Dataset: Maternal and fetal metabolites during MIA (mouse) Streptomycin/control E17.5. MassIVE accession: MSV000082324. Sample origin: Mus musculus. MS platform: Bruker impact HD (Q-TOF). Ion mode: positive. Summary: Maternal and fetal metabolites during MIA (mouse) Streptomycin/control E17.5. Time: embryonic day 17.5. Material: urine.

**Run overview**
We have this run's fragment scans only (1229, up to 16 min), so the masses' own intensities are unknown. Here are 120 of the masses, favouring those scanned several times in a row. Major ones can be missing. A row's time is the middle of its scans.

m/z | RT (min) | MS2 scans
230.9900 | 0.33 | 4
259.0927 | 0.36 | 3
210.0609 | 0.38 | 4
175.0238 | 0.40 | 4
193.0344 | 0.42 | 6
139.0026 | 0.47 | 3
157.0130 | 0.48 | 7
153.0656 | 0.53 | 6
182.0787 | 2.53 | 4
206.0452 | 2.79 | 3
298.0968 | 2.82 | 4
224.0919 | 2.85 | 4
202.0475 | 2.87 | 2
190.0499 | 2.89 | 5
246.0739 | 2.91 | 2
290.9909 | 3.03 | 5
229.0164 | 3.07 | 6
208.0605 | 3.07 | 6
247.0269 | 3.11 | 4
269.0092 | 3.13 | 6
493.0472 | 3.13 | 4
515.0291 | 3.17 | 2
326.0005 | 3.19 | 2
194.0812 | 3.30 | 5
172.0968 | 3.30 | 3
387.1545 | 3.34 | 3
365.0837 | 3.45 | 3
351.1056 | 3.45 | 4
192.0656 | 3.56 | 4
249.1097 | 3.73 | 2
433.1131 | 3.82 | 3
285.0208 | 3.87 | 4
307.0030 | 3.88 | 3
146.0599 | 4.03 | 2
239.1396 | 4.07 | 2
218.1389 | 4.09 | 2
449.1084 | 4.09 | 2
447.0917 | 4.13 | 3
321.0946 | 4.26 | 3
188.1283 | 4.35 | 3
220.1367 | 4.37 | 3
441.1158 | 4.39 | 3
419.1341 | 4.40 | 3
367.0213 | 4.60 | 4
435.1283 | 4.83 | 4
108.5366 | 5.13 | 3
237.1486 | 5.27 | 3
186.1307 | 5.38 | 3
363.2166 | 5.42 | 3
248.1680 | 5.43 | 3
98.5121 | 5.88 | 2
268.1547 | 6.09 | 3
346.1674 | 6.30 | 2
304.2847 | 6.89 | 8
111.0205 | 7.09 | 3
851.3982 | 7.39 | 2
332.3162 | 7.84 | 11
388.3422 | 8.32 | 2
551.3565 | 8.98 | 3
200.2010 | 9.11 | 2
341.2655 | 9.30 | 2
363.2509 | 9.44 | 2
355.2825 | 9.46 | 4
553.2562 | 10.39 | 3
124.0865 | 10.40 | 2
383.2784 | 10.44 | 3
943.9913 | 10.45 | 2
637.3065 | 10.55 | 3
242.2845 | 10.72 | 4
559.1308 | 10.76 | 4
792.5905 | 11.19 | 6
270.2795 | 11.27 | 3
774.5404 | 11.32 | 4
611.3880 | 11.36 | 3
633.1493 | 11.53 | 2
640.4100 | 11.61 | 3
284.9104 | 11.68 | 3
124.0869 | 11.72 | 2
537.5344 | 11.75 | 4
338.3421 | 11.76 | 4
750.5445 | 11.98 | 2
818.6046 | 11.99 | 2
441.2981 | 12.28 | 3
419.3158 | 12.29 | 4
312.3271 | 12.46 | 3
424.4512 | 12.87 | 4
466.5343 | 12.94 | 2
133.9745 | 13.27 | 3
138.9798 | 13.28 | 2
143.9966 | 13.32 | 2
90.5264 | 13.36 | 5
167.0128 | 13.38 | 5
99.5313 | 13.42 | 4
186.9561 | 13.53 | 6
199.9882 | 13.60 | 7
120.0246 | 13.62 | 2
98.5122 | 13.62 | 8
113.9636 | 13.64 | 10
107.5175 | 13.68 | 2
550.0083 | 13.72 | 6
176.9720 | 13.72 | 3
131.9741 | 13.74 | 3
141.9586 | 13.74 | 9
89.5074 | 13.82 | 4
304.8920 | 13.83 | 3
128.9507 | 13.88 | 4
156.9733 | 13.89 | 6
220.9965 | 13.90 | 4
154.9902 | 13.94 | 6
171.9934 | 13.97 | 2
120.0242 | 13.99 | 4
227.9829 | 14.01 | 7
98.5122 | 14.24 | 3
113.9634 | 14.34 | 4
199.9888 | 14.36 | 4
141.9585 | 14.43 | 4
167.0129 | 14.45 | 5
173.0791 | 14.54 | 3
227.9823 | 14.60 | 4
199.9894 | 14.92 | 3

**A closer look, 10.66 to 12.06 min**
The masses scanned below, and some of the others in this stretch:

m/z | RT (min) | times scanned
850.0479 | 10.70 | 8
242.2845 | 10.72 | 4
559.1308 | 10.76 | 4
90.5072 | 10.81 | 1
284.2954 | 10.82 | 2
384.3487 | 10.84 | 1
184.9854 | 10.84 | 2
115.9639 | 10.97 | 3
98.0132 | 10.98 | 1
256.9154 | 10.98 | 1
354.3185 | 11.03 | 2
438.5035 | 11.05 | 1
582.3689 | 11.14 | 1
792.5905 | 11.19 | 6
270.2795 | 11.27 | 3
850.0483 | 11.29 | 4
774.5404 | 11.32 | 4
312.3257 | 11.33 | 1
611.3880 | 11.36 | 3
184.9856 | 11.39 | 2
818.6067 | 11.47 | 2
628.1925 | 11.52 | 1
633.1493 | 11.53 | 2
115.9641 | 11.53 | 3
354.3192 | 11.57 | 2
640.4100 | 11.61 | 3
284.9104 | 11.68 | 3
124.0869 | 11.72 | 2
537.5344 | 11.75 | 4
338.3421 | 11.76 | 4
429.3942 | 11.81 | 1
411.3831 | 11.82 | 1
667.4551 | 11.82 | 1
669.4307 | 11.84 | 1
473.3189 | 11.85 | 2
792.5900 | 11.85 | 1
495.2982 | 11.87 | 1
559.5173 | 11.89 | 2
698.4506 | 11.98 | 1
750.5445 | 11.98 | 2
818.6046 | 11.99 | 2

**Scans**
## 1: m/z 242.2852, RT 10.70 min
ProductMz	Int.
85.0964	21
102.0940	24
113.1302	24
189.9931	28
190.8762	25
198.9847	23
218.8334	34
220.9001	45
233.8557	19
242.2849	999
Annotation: Tentative composition C16H36N+. A better scan would help confirm this.

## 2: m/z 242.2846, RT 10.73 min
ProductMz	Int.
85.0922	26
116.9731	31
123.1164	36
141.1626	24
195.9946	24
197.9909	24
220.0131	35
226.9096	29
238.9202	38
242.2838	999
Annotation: Tentative composition C16H36N+.

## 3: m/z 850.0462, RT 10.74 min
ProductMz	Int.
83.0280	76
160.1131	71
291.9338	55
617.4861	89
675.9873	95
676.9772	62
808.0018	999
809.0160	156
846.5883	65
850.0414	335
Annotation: Precursor loses C3H6 to 808.0018.

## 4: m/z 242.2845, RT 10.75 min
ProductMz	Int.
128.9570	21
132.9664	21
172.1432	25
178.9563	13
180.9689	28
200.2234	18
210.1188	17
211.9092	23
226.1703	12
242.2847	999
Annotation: Tentative composition C16H36N+.

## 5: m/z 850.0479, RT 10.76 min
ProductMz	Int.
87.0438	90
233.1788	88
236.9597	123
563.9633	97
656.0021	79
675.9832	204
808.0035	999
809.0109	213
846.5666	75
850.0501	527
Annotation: Precursor loses C3H6 to 808.0035.

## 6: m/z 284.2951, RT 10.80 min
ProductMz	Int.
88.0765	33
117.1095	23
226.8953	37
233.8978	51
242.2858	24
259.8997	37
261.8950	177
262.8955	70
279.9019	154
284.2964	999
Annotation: Tentative composition C18H38NO+.

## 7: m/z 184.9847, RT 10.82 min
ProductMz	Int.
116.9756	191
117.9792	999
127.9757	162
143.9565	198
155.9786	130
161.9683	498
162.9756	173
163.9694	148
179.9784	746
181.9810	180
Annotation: Reads as inorganic or metal-containing ion.

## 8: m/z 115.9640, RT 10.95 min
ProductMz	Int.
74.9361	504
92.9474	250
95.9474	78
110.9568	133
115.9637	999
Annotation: Reads as inorganic or metal-containing ion.

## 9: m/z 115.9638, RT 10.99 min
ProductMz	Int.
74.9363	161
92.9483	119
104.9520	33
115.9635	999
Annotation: Reads as inorganic or metal-containing ion. A better scan would help confirm this.

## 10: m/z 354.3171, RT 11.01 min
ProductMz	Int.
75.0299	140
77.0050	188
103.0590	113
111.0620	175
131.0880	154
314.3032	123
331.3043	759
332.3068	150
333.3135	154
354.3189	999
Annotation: Not annotated.

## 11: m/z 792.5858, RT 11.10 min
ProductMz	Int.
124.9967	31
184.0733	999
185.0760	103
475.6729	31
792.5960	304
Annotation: Probably PC O-38:6, C46H82NO7P, as [M+H]+.
Peak assignments: 184.0733 C5H15NO4P+; 792.5960 precursor

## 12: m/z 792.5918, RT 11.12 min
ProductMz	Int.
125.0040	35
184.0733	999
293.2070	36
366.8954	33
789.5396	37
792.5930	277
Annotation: Lipid: PC O-38:6 (C46H82NO7P, [M+H]+).
Peak assignments: 184.0733 C5H15NO4P+; 792.5930 precursor

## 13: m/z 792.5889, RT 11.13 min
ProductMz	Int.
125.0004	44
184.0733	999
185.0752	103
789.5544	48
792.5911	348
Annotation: ether phosphatidylcholine; PC O-38:6; C46H82NO7P; [M+H]+.
Peak assignments: 125.0004 C2H6O4P+; 184.0733 C5H15NO4P+; 792.5911 precursor

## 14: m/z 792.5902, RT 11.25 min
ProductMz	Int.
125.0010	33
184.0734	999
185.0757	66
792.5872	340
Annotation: Lipid: PC O-38:6 (C46H82NO7P, [M+H]+).
Peak assignments: 184.0734 C5H15NO4P+; 792.5872 precursor

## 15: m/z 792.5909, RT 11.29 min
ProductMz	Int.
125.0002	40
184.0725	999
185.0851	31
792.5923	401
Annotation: [M+H]+ of PC O-38:6, C46H82NO7P (rule-based lipid annotation).
Peak assignments: 125.0002 C2H6O4P+; 184.0725 C5H15NO4P+; 792.5923 precursor

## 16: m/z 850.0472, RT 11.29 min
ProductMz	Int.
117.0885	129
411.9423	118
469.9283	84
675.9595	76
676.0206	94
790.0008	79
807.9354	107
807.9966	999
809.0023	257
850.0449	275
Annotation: Precursor loses C3H6 to 807.9966.

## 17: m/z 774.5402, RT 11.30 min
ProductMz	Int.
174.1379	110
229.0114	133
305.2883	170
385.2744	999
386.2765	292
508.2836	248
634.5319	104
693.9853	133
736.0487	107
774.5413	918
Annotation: Ion C45H77NO7P+, likely [M+H]+ of C45H76NO7P; structure open. Class: Glycerophospholipids.
Peak assignments: 508.2836 C27H43NO6P+; 634.5319 C39H73NO3P+; 774.5413 precursor

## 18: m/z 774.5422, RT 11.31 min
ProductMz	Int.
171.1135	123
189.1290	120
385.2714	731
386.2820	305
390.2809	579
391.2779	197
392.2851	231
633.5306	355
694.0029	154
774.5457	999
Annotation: Probably PE O-40:8, C45H76NO7P, as [M+H]+.
Peak assignments: 189.1290 C13H17O+; 385.2714 C18H42O6P+; 633.5306 C43H69O3+; 774.5457 precursor

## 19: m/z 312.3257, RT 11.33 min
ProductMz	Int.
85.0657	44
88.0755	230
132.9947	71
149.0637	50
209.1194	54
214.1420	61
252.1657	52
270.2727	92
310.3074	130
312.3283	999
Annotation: Tentative composition C20H42NO+. A better scan would help confirm this.

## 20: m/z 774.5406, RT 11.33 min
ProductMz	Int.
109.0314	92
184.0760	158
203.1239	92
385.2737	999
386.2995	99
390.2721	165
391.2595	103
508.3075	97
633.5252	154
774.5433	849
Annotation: Ion formula C45H77NO7P+; adduct and structure open. Class: Glycerophospholipids.
Peak assignments: 184.0760 C12H10NO+; 391.2595 C20H40O5P+; 633.5252 C43H69O3+; 774.5433 precursor

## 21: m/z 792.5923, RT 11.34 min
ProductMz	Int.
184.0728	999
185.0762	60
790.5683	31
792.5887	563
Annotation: ether phosphatidylcholine; PC O-38:6; C46H82NO7P; [M+H]+.
Peak assignments: 184.0728 C5H15NO4P+; 792.5887 precursor

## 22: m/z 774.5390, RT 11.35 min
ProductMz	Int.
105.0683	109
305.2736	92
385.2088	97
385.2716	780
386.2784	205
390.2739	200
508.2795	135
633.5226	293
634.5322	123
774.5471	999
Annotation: Probably PE O-40:8, C45H76NO7P, as [M+H]+.
Peak assignments: 508.2795 C27H43NO6P+; 634.5322 C39H73NO3P+; 774.5471 precursor

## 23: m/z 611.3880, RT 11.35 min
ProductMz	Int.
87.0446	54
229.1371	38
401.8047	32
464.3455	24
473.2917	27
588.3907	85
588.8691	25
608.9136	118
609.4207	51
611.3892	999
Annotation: Not annotated.

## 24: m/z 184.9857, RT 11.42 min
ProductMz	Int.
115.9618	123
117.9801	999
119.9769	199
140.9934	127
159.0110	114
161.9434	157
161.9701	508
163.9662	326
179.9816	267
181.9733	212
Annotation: Reads as inorganic or metal-containing ion.

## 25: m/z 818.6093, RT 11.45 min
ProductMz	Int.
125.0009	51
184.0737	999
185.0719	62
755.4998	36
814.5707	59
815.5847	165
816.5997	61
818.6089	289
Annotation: [M+H]+ of PC O-40:7, C48H84NO7P (rule-based lipid annotation).
Peak assignments: 125.0009 C2H6O4P+; 184.0737 C5H15NO4P+; 818.6089 precursor

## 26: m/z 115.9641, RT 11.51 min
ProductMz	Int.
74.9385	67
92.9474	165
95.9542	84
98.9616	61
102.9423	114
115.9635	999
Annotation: Reads as inorganic or metal-containing ion.

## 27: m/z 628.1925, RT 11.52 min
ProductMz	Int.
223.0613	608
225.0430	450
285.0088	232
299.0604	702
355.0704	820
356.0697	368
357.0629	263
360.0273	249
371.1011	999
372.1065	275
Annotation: No annotation.

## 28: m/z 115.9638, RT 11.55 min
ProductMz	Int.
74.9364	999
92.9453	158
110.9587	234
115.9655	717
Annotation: Reads as inorganic or metal-containing ion. A better scan would help confirm this.

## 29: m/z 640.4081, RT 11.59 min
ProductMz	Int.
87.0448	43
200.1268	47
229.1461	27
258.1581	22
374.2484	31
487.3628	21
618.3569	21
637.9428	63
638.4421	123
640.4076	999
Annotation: No annotation.

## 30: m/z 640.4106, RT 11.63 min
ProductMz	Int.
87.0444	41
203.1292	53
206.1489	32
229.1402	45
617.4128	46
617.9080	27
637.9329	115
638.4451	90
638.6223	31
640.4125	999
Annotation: Unassigned.

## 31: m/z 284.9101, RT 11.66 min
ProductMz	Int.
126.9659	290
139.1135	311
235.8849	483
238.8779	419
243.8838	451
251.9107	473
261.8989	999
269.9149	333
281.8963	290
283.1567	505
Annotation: No annotation.

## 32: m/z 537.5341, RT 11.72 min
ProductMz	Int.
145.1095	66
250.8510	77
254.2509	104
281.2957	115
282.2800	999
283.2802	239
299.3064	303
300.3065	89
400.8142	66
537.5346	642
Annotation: [M+H]+ of C34H68N2O2; a weak lead is N-[2-(hexadecanoylamino)ethyl]hexadecanamide, CCCCCCCCCCCCCCCC(=O)NCCNC(=O)CCCCCCCCCCCCCCC or something close to it. A better scan would help confirm this.
Peak assignments: 281.2957 C18H37N2+; 282.2800 C18H36NO+; 299.3064 C18H39N2O+; 537.5346 precursor

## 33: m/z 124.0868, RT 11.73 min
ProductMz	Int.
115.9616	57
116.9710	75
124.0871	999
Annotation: Ion formula C6H10N3+; adduct and structure open. A better scan would help confirm this.

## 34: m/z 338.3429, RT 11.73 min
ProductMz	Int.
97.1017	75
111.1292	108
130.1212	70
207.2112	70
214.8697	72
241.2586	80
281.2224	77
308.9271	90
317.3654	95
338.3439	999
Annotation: Ion formula C22H44NO+; adduct and structure open. A better scan would help confirm this.

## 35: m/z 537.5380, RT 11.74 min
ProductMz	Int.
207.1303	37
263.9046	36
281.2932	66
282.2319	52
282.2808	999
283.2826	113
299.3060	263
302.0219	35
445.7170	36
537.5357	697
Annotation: [M+H]+ of C34H68N2O2; a weak lead is N-[2-(hexadecanoylamino)ethyl]hexadecanamide, CCCCCCCCCCCCCCCC(=O)NCCNC(=O)CCCCCCCCCCCCCCC or something close to it. A better scan would help confirm this.
Peak assignments: 282.2808 C18H36NO+; 299.3060 C18H39N2O+; 537.5357 precursor

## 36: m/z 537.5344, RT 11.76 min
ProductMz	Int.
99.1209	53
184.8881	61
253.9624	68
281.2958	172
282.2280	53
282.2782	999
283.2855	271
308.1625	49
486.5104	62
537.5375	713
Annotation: [M+H]+ of C34H68N2O2; probably N-[2-(hexadecanoylamino)ethyl]hexadecanamide, CCCCCCCCCCCCCCCC(=O)NCCNC(=O)CCCCCCCCCCCCCCC or a near isomer.
Peak assignments: 281.2958 C18H37N2+; 282.2782 C18H36NO+; 537.5375 precursor

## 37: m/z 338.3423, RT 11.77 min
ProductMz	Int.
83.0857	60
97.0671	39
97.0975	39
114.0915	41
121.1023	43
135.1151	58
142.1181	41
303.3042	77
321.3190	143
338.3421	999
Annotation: Ion formula C22H44NO+; adduct and structure open.

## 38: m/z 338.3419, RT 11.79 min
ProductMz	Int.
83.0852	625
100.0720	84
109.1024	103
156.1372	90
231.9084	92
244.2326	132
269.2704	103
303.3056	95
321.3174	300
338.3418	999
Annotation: Ion C22H44NO+, likely [M+H]+ of C22H43NO; structure open.
Peak assignments: 83.0852 C6H11+; 109.1024 C8H13+; 303.3056 C22H39+ (loss of H2O + NH3); 321.3174 C22H41O+ (loss of NH3); 338.3418 precursor

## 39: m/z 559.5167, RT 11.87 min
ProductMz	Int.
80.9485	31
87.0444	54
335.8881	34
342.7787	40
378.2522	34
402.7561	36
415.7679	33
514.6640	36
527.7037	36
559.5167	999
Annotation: Ion formula C34H68N2NaO2+; adduct and structure open. This ion alone may not settle the call.

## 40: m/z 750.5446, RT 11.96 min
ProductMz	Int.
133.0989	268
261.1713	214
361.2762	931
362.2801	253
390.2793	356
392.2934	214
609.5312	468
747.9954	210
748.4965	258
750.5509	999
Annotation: Probably PE O-38:6, C43H76NO7P, as [M+H]+.

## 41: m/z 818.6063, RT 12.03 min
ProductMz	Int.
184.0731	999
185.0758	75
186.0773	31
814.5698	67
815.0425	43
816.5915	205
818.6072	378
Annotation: [M+H]+ of PC O-40:7, C48H84NO7P (rule-based lipid annotation).
Peak assignments: 184.0731 C5H15NO4P+; 818.6072 precursor

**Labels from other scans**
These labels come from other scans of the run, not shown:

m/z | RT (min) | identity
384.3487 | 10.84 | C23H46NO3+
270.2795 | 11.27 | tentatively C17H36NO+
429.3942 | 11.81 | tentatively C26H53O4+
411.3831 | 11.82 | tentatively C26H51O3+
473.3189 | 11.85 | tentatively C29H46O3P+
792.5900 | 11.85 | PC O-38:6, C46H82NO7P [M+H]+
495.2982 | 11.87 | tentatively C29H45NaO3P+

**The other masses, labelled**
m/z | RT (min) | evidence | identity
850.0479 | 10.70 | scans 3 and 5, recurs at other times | unknown (perhaps background, or a peak's tail)
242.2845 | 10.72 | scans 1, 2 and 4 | tentatively C16H36N+
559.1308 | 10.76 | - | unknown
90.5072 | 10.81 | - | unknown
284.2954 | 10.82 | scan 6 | tentatively C18H38NO+
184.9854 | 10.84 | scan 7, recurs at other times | probably an inorganic or metal-containing ion (perhaps background, or a peak's tail)
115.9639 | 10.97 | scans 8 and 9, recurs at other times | probably an inorganic or metal-containing ion (perhaps background, or a peak's tail)
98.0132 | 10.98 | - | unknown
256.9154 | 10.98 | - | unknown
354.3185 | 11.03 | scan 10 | unknown
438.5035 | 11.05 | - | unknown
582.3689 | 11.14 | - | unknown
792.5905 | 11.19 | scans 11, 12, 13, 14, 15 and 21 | likely PC O-38:6, C46H82NO7P [M+H]+
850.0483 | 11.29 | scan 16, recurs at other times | unknown (perhaps background, or a peak's tail)
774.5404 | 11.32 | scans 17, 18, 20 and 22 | likely PE O-40:8, C45H76NO7P [M+H]+
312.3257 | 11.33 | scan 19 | tentatively C20H42NO+
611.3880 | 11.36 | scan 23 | unknown
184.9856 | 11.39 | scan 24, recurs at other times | probably an inorganic or metal-containing ion (perhaps background, or a peak's tail)
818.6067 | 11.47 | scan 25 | PC O-40:7, C48H84NO7P [M+H]+
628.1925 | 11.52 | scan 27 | unknown
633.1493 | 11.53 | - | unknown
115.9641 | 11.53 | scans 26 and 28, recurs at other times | probably an inorganic or metal-containing ion (perhaps background, or a peak's tail)
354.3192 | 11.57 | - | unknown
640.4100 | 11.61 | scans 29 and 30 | unknown
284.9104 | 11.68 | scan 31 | unknown
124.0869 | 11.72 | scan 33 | probably C6H10N3+
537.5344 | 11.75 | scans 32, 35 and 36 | likely N-[2-(hexadecanoylamino)ethyl]hexadecanamide or an isomer, C34H68N2O2 [M+H]+, usually a lab contaminant
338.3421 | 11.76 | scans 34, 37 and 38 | probably C22H43NO [M+H]+
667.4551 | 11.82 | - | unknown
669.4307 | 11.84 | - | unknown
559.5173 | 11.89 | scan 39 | probably C34H68N2NaO2+
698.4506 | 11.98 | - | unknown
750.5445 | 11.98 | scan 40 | likely PE O-38:6, C43H76NO7P [M+H]+
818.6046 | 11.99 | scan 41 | PC O-40:7, C48H84NO7P [M+H]+